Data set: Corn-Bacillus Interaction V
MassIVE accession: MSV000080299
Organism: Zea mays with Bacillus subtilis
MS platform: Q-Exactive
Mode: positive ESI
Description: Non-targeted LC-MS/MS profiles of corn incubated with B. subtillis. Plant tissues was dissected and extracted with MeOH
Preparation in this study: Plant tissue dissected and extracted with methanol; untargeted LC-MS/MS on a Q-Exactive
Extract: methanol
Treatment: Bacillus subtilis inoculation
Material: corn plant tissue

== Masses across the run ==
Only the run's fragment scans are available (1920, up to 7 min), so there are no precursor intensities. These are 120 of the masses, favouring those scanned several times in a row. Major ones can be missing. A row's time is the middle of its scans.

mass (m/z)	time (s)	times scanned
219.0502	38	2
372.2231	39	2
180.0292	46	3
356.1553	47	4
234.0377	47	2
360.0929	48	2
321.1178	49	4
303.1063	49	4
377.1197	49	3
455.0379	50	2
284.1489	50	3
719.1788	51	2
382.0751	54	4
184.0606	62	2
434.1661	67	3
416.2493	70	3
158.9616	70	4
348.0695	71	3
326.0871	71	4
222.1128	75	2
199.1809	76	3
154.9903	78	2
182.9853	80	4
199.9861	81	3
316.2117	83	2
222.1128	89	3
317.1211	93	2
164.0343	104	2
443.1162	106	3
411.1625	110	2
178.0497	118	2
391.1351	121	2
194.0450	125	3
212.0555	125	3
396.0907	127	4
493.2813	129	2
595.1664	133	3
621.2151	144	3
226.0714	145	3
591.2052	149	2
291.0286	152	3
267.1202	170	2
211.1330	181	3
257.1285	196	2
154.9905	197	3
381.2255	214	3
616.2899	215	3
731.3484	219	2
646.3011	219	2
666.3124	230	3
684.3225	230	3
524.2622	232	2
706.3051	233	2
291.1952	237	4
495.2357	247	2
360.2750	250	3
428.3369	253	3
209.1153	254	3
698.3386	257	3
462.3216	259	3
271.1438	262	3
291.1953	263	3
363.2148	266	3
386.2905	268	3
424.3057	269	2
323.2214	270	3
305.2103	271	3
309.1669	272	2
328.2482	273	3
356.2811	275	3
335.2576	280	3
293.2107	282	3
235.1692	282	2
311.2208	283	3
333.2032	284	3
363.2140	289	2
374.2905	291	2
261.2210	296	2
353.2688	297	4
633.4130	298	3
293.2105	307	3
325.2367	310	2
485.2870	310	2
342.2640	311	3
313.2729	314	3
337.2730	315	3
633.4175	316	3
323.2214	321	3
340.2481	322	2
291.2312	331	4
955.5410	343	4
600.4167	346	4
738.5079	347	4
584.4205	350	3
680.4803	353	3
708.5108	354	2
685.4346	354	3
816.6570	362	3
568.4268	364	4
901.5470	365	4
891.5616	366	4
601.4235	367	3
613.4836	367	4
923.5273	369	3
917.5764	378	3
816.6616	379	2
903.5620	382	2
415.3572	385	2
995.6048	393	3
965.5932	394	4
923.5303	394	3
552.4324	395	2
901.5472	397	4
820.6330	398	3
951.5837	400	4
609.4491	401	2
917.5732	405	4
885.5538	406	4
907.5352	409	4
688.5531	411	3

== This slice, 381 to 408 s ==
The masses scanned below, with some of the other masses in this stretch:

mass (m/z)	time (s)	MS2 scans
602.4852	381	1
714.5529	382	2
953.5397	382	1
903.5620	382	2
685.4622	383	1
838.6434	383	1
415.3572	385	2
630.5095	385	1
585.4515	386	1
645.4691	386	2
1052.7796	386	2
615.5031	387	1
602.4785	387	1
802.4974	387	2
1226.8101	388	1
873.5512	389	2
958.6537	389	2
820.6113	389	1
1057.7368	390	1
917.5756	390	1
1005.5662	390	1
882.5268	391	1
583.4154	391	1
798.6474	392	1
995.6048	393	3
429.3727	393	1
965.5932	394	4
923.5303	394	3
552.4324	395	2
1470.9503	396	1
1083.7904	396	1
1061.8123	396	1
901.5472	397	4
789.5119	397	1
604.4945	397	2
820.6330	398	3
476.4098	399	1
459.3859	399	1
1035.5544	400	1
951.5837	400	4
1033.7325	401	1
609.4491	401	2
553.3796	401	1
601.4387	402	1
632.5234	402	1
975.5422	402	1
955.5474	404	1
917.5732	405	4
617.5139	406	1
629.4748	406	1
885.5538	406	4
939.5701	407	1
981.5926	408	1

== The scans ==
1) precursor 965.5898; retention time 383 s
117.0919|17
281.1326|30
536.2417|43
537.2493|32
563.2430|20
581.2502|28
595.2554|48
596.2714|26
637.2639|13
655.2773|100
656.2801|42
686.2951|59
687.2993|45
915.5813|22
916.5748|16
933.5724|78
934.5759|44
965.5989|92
Small ions: 117.0919 C6H13O2+. No confident formula. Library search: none.

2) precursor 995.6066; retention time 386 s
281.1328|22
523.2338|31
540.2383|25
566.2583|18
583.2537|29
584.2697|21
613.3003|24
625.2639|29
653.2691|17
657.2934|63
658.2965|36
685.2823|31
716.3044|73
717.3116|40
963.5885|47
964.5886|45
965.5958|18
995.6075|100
Neutral losses: CH2O to 965.5958. No confident formula. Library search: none.

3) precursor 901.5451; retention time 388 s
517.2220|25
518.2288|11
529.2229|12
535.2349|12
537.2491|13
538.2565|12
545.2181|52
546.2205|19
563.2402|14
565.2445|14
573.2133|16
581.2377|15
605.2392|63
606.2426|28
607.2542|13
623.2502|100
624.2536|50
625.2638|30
Likely formula C55H72N4O7 ([M+H]+, ion C55H73N4O7+). Class: Tetrapyrroles and derivatives.
Fragment ions: 625.2638 = C35H37N4O7+ | 623.2502 = C35H35N4O7+ | 607.2542 = C35H35N4O6+ | 605.2392 = C35H33N4O6+ | 581.2377 = C33H33N4O6+ | 573.2133 = C34H29N4O5+ | 565.2445 = C33H33N4O5+ | 563.2402 = C36H35O6+ | 545.2181 = C33H29N4O4+ | 537.2491 = C32H33N4O4+ | 535.2349 = C32H31N4O4+ | 518.2288 = C29H32N3O6+
Structure candidates for C55H72N4O7 [M+H]+, most likely first: 0.25 C=Cc1c(C)c2cc3nc(c4c5[nH]c(cc6nc(cc1[nH]2)C(C=O)=C6CC)c(C)c5C(=O)C4(O)C(=O)OC)C(CCC(=O)OCC=C(C)CCCC(C)CCCC(C)CCCC(C)C)C3C | 0.75 none of these

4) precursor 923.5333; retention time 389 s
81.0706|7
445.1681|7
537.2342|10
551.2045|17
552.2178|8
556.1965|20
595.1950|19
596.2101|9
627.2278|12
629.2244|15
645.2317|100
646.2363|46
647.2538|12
Comes out with scan 3, and the two masses fit one molecule, C55H72N4O7, as [M+H]+ there and [M+Na]+ here. That would make the ion C55H72N4NaO7+.
Fragment ions: 647.2538 = C37H35N4O7+ | 595.1950 = C34H28N4NaO5+ | 81.0706 = C6H9+

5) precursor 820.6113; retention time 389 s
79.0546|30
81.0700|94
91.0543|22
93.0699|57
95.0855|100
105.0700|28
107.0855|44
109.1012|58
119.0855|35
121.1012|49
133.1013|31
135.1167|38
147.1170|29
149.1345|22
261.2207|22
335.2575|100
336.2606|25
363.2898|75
Small ions: 147.1170 C11H15+, 135.1167 C10H15+, 133.1013 C10H13+, 119.0855 C9H11+, 109.1012 C8H13+, 107.0855 C8H11+, 105.0700 C8H9+, 95.0855 C7H11+, 93.0699 C7H9+, 91.0543 C7H7+, 81.0700 C6H9+, 79.0546 C6H7+. Often a marker: 91.0543 (benzyl or tropylium); isomers are possible. No confident formula. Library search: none.

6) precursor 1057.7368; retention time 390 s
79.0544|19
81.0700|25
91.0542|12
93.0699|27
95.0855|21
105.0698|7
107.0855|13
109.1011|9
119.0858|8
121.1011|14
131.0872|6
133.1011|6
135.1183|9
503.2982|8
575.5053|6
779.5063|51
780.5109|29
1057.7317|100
Small ions: 133.1011 C10H13+, 119.0858 C9H11+, 109.1011 C8H13+, 107.0855 C8H11+, 105.0698 C8H9+, 95.0855 C7H11+, 93.0699 C7H9+, 91.0542 C7H7+, 81.0700 C6H9+, 79.0544 C6H7+. Often a marker: 91.0542 (benzyl or tropylium); isomers are possible. No confident formula. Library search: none.

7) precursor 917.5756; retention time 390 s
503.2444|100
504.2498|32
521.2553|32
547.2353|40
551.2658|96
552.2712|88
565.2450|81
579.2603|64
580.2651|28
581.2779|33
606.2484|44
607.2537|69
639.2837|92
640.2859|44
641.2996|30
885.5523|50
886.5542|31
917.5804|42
Neutral losses: CH4O to 885.5523. No confident formula. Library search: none.

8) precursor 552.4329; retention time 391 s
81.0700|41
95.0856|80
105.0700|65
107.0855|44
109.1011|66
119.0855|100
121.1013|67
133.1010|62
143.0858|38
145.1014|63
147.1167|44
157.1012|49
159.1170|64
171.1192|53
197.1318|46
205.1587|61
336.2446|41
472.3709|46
Small ions: 159.1170 C12H15+, 157.1012 C12H13+, 147.1167 C11H15+, 145.1014 C11H13+, 143.0858 C11H11+, 133.1010 C10H13+, 119.0855 C9H11+, 109.1011 C8H13+, 107.0855 C8H11+, 105.0700 C8H9+, 95.0856 C7H11+, 81.0700 C6H9+. No confident formula. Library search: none.

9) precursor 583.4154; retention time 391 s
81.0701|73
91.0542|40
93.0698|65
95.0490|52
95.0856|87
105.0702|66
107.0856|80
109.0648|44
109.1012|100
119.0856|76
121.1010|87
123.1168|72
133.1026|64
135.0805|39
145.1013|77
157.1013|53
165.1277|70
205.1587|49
Tentative composition C40H55O3+.
Fragment ions: 205.1587 = C14H21O+ | 165.1277 = C11H17O+ | 157.1013 = C12H13+ | 145.1013 = C11H13+ | 135.0805 = C9H11O+ | 123.1168 = C9H15+ | 119.0856 = C9H11+ | 109.1012 = C8H13+ | 109.0648 = C7H9O+ | 107.0856 = C8H11+ | 105.0702 = C8H9+ | 95.0856 = C7H11+ | 95.0490 = C6H7O+ | 93.0698 = C7H9+ | 91.0542 = C7H7+ | 81.0701 = C6H9+
Structure candidates for C40H54O3 [M+H]+, most likely first: 0.11 Adonixanthin, CC(C=CC=C(C)C=CC1=C(C)CC(O)CC1(C)C)=CC=CC=C(C)C=CC=C(C)C=CC1=C(C)C(=O)C(O)CC1(C)C | 0.89 none of these

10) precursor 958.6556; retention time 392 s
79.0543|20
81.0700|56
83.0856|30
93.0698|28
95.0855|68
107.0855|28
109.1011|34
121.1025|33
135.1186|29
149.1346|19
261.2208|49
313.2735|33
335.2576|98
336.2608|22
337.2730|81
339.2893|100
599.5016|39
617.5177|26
Small ions: 109.1011 C8H13+, 107.0855 C8H11+, 95.0855 C7H11+, 93.0698 C7H9+, 83.0856 C6H11+, 81.0700 C6H9+, 79.0543 C6H7+. No confident formula. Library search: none.

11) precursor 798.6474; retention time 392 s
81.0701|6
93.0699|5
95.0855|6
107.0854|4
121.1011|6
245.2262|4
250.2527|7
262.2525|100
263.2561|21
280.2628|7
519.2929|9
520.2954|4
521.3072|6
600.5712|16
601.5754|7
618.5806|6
A weak lead: HexCer 40:2;O3, C46H87NO9, [M+H]+.
Fragment ions: 618.5806 = C40H76NO3+ | 600.5712 = C40H74NO2+ | 280.2628 = C18H34NO+ | 262.2525 = C18H32N+ | 250.2527 = C17H32N+ | 245.2262 = C18H29+ | 107.0854 = C8H11+ | 95.0855 = C7H11+ | 93.0699 = C7H9+ | 81.0701 = C6H9+

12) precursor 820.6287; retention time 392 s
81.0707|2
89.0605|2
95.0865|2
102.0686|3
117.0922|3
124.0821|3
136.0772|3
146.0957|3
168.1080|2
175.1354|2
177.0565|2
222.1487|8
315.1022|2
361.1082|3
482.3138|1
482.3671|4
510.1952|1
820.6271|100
Likely the lipid HexCer 40:2;O3 (C46H87NO9, [M+Na]+). Another ion of the same compound would help confirm this.
Fragment ions: 820.6271 = precursor | 482.3671 = C24H52NO8+ | 482.3138 = C26H44NO7+ | 222.1487 = C13H20NO2+ | 177.0565 = C13H7N+• | 175.1354 = C12H17N+• | 146.0957 = C10H12N+ | 95.0865 = C7H11+ | 81.0707 = C6H9+

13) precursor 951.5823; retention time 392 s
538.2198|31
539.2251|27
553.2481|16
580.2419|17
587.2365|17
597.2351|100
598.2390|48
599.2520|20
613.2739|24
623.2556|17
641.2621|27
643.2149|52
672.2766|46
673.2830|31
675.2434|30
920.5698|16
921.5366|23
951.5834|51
No confident formula. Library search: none.

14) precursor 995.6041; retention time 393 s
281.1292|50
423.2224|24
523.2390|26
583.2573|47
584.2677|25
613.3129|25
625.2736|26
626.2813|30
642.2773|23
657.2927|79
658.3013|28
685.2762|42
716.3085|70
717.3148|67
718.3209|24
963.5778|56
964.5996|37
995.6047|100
Neutral losses: CH4O to 963.5778. No confident formula. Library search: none.

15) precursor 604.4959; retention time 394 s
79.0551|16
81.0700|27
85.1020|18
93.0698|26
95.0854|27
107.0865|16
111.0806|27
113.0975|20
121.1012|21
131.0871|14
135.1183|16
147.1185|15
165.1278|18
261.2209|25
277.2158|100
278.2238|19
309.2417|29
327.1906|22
Tentative composition C37H66NO5+. A better scan would help confirm this.
Fragment ions: 309.2417 = C19H33O3+ | 278.2238 = C18H30O2+• | 277.2158 = C18H29O2+ | 261.2209 = C18H29O+ | 165.1278 = C11H17O+ | 111.0806 = C7H11O+ | 107.0865 = C8H11+ | 95.0854 = C7H11+ | 93.0698 = C7H9+ | 85.1020 = C6H13+ | 81.0700 = C6H9+ | 79.0551 = C6H7+

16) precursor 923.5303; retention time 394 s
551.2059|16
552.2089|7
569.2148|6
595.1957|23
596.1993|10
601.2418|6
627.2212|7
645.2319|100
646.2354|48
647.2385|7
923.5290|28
Appears at about the same time as scan 3, and the two masses fit one molecule, C55H72N4O7, as [M+H]+ there and [M+Na]+ here. The ion is then C55H72N4NaO7+.
Fragment ions: 923.5290 = precursor | 627.2212 = C35H32N4NaO6+ | 595.1957 = C34H28N4NaO5+

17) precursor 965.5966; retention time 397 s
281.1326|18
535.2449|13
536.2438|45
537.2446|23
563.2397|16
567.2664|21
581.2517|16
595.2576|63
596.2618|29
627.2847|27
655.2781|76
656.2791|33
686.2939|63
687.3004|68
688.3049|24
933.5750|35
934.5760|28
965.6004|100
Neutral losses: CH4O to 933.5750. No confident formula. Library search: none.

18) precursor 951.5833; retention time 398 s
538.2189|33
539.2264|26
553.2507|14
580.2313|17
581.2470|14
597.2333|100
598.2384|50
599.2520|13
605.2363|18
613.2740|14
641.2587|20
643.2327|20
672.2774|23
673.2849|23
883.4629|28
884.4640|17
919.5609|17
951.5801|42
Neutral losses: CH4O to 919.5609. No confident formula. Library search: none.

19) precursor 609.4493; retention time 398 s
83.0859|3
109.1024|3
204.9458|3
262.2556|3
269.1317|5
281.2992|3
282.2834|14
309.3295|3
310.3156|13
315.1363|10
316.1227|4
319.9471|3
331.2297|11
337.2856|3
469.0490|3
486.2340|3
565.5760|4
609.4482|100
Tentative composition C37H62NaO5+. Another ion of the same compound would help confirm this.

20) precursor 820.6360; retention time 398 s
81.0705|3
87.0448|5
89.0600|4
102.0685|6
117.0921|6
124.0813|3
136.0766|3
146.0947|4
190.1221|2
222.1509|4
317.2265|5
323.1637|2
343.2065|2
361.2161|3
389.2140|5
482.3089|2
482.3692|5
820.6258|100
Small ions: 136.0766 C8H10NO+, 89.0600 C4H9O2+, 87.0448 C4H7O2+, 81.0705 C6H9+. Often a marker: 136.0766 (tyrosine immonium), 89.0600 (polyethylene glycol unit); isomers are possible. No confident formula. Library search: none.

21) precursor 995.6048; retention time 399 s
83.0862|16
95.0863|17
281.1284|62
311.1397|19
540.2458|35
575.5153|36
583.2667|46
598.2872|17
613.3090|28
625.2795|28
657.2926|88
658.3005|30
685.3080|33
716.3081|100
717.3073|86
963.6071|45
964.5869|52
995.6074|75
Small ions: 95.0863 C7H11+, 83.0862 C6H11+. No confident formula. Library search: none.

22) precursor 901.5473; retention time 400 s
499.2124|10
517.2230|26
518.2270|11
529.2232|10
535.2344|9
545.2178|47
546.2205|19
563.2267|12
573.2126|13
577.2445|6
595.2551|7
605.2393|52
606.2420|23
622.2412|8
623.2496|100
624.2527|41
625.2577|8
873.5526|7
Likely formula C55H72N4O7 ([M+H]+, ion C55H73N4O7+).
Fragment ions: 873.5526 = C54H73N4O6+ | 623.2496 = C35H35N4O7+ | 605.2393 = C35H33N4O6+ | 595.2551 = C34H35N4O6+ | 577.2445 = C34H33N4O5+ | 573.2126 = C34H29N4O5+ | 563.2267 = C33H31N4O5+ | 545.2178 = C33H29N4O4+ | 535.2344 = C32H31N4O4+
Structure candidates for C55H72N4O7 [M+H]+, most likely first: 0.25 C=Cc1c(C)c2cc3nc(c4c5[nH]c(cc6nc(cc1[nH]2)C(C=O)=C6CC)c(C)c5C(=O)C4(O)C(=O)OC)C(CCC(=O)OCC=C(C)CCCC(C)CCCC(C)CCCC(C)C)C3C | 0.75 none of these

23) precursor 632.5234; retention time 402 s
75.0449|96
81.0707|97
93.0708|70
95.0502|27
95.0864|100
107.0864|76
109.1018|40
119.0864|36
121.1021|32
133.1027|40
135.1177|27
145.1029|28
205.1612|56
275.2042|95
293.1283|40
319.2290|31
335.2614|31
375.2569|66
Composition C39H70NO5+; not identified further.
Fragment ions: 335.2614 = C24H33N+• | 319.2290 = C23H29N+• | 135.1177 = C10H15+ | 119.0864 = C9H11+ | 109.1018 = C8H13+ | 107.0864 = C8H11+ | 95.0864 = C7H11+ | 95.0502 = C6H7O+ | 93.0708 = C7H9+ | 81.0707 = C6H9+ | 75.0449 = C3H7O2+

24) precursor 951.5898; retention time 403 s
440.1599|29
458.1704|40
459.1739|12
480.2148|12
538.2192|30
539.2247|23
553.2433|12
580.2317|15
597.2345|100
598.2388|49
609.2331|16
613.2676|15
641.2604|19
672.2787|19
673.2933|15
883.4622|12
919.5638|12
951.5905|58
Neutral losses: CH4O to 919.5638. No confident formula. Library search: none.

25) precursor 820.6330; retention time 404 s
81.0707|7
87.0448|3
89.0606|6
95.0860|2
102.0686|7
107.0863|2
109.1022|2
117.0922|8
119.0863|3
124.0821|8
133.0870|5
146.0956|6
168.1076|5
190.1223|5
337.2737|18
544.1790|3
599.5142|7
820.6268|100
A weak lead: HexCer 40:2;O3, C46H87NO9, [M+Na]+. Another ion of the same compound would help confirm this.
Fragment ions: 820.6268 = precursor | 337.2737 = C21H37O3+ | 190.1223 = C12H16NO+ | 146.0956 = C10H12N+ | 119.0863 = C9H11+ | 109.1022 = C8H13+ | 107.0863 = C8H11+ | 95.0860 = C7H11+ | 87.0448 = C4H7O2+ | 81.0707 = C6H9+

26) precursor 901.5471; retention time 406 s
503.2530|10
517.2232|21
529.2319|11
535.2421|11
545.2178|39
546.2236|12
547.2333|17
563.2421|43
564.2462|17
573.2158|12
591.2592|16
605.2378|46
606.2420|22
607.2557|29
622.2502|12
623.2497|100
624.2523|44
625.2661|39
Likely formula C55H72N4O7 ([M+H]+, ion C55H73N4O7+). Class: Tetrapyrroles and derivatives.
Fragment ions: 625.2661 = C35H37N4O7+ | 623.2497 = C35H35N4O7+ | 607.2557 = C35H35N4O6+ | 605.2378 = C35H33N4O6+ | 591.2592 = C35H35N4O5+ | 573.2158 = C34H29N4O5+ | 563.2421 = C36H35O6+ | 547.2333 = C33H31N4O4+ | 545.2178 = C33H29N4O4+ | 535.2421 = C30H35N2O7+ | 529.2319 = C31H33N2O6+
Structure candidates for C55H72N4O7 [M+H]+, most likely first: 0.14 C=Cc1c(C)c2cc3nc(c4c5[nH]c(cc6nc(cc1[nH]2)C(C=O)=C6CC)c(C)c5C(=O)C4(O)C(=O)OC)C(CCC(=O)OCC=C(C)CCCC(C)CCCC(C)CCCC(C)C)C3C | 0.04 C=CC1=C(C)C2=NC1=CC1=NC(=C(CC)C1=CO)C=c1[nH]c3c(c1C)C(=O)C(O)(C(=O)OC)C=3C1=NC(=C2)C(C)C1CCC(=O)OCC=C(C)CCCC(C)CCCC(C)CCCC(C)C | 0.82 none of these

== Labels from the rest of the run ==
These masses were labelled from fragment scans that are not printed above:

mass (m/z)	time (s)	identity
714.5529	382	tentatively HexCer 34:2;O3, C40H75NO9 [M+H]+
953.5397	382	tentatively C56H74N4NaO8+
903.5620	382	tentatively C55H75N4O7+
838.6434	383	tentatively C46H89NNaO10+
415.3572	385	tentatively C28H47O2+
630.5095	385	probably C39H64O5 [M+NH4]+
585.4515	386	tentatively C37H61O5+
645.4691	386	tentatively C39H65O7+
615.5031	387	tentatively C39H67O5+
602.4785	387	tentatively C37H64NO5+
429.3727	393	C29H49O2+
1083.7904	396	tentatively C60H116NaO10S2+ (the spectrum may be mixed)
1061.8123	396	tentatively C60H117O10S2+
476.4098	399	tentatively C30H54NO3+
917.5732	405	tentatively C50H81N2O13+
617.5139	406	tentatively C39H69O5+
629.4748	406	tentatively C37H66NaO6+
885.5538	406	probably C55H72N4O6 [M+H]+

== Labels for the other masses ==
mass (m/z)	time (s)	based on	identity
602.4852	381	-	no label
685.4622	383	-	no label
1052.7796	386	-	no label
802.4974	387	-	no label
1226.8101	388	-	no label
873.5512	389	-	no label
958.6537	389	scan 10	no label
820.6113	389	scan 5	no label
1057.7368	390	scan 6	no label
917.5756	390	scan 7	no label
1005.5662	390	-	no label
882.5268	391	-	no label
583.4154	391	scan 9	tentatively C40H55O3+
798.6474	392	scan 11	tentatively HexCer 40:2;O3, C46H87NO9 [M+H]+
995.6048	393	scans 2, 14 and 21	no label
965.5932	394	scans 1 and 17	no label
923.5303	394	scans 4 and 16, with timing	probably [M+Na]+ of the molecule that gives 901.5472 (C55H72N4O7)
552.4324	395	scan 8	no label
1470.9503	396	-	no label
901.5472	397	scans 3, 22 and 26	probably C55H72N4O7 [M+H]+
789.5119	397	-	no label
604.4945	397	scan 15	tentatively C37H66NO5+
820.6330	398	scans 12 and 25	likely HexCer 40:2;O3, C46H87NO9 [M+Na]+
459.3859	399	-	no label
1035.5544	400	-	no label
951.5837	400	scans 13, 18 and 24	no label
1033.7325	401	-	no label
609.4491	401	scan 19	tentatively C37H62NaO5+
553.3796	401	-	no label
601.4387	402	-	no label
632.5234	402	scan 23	C39H70NO5+
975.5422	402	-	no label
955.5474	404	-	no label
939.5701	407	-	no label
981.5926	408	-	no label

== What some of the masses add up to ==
- At 397 s, 2 masses probably come from one molecule, C55H72N4O7: 901.5472 [M+H]+ and 923.5303 [M+Na]+.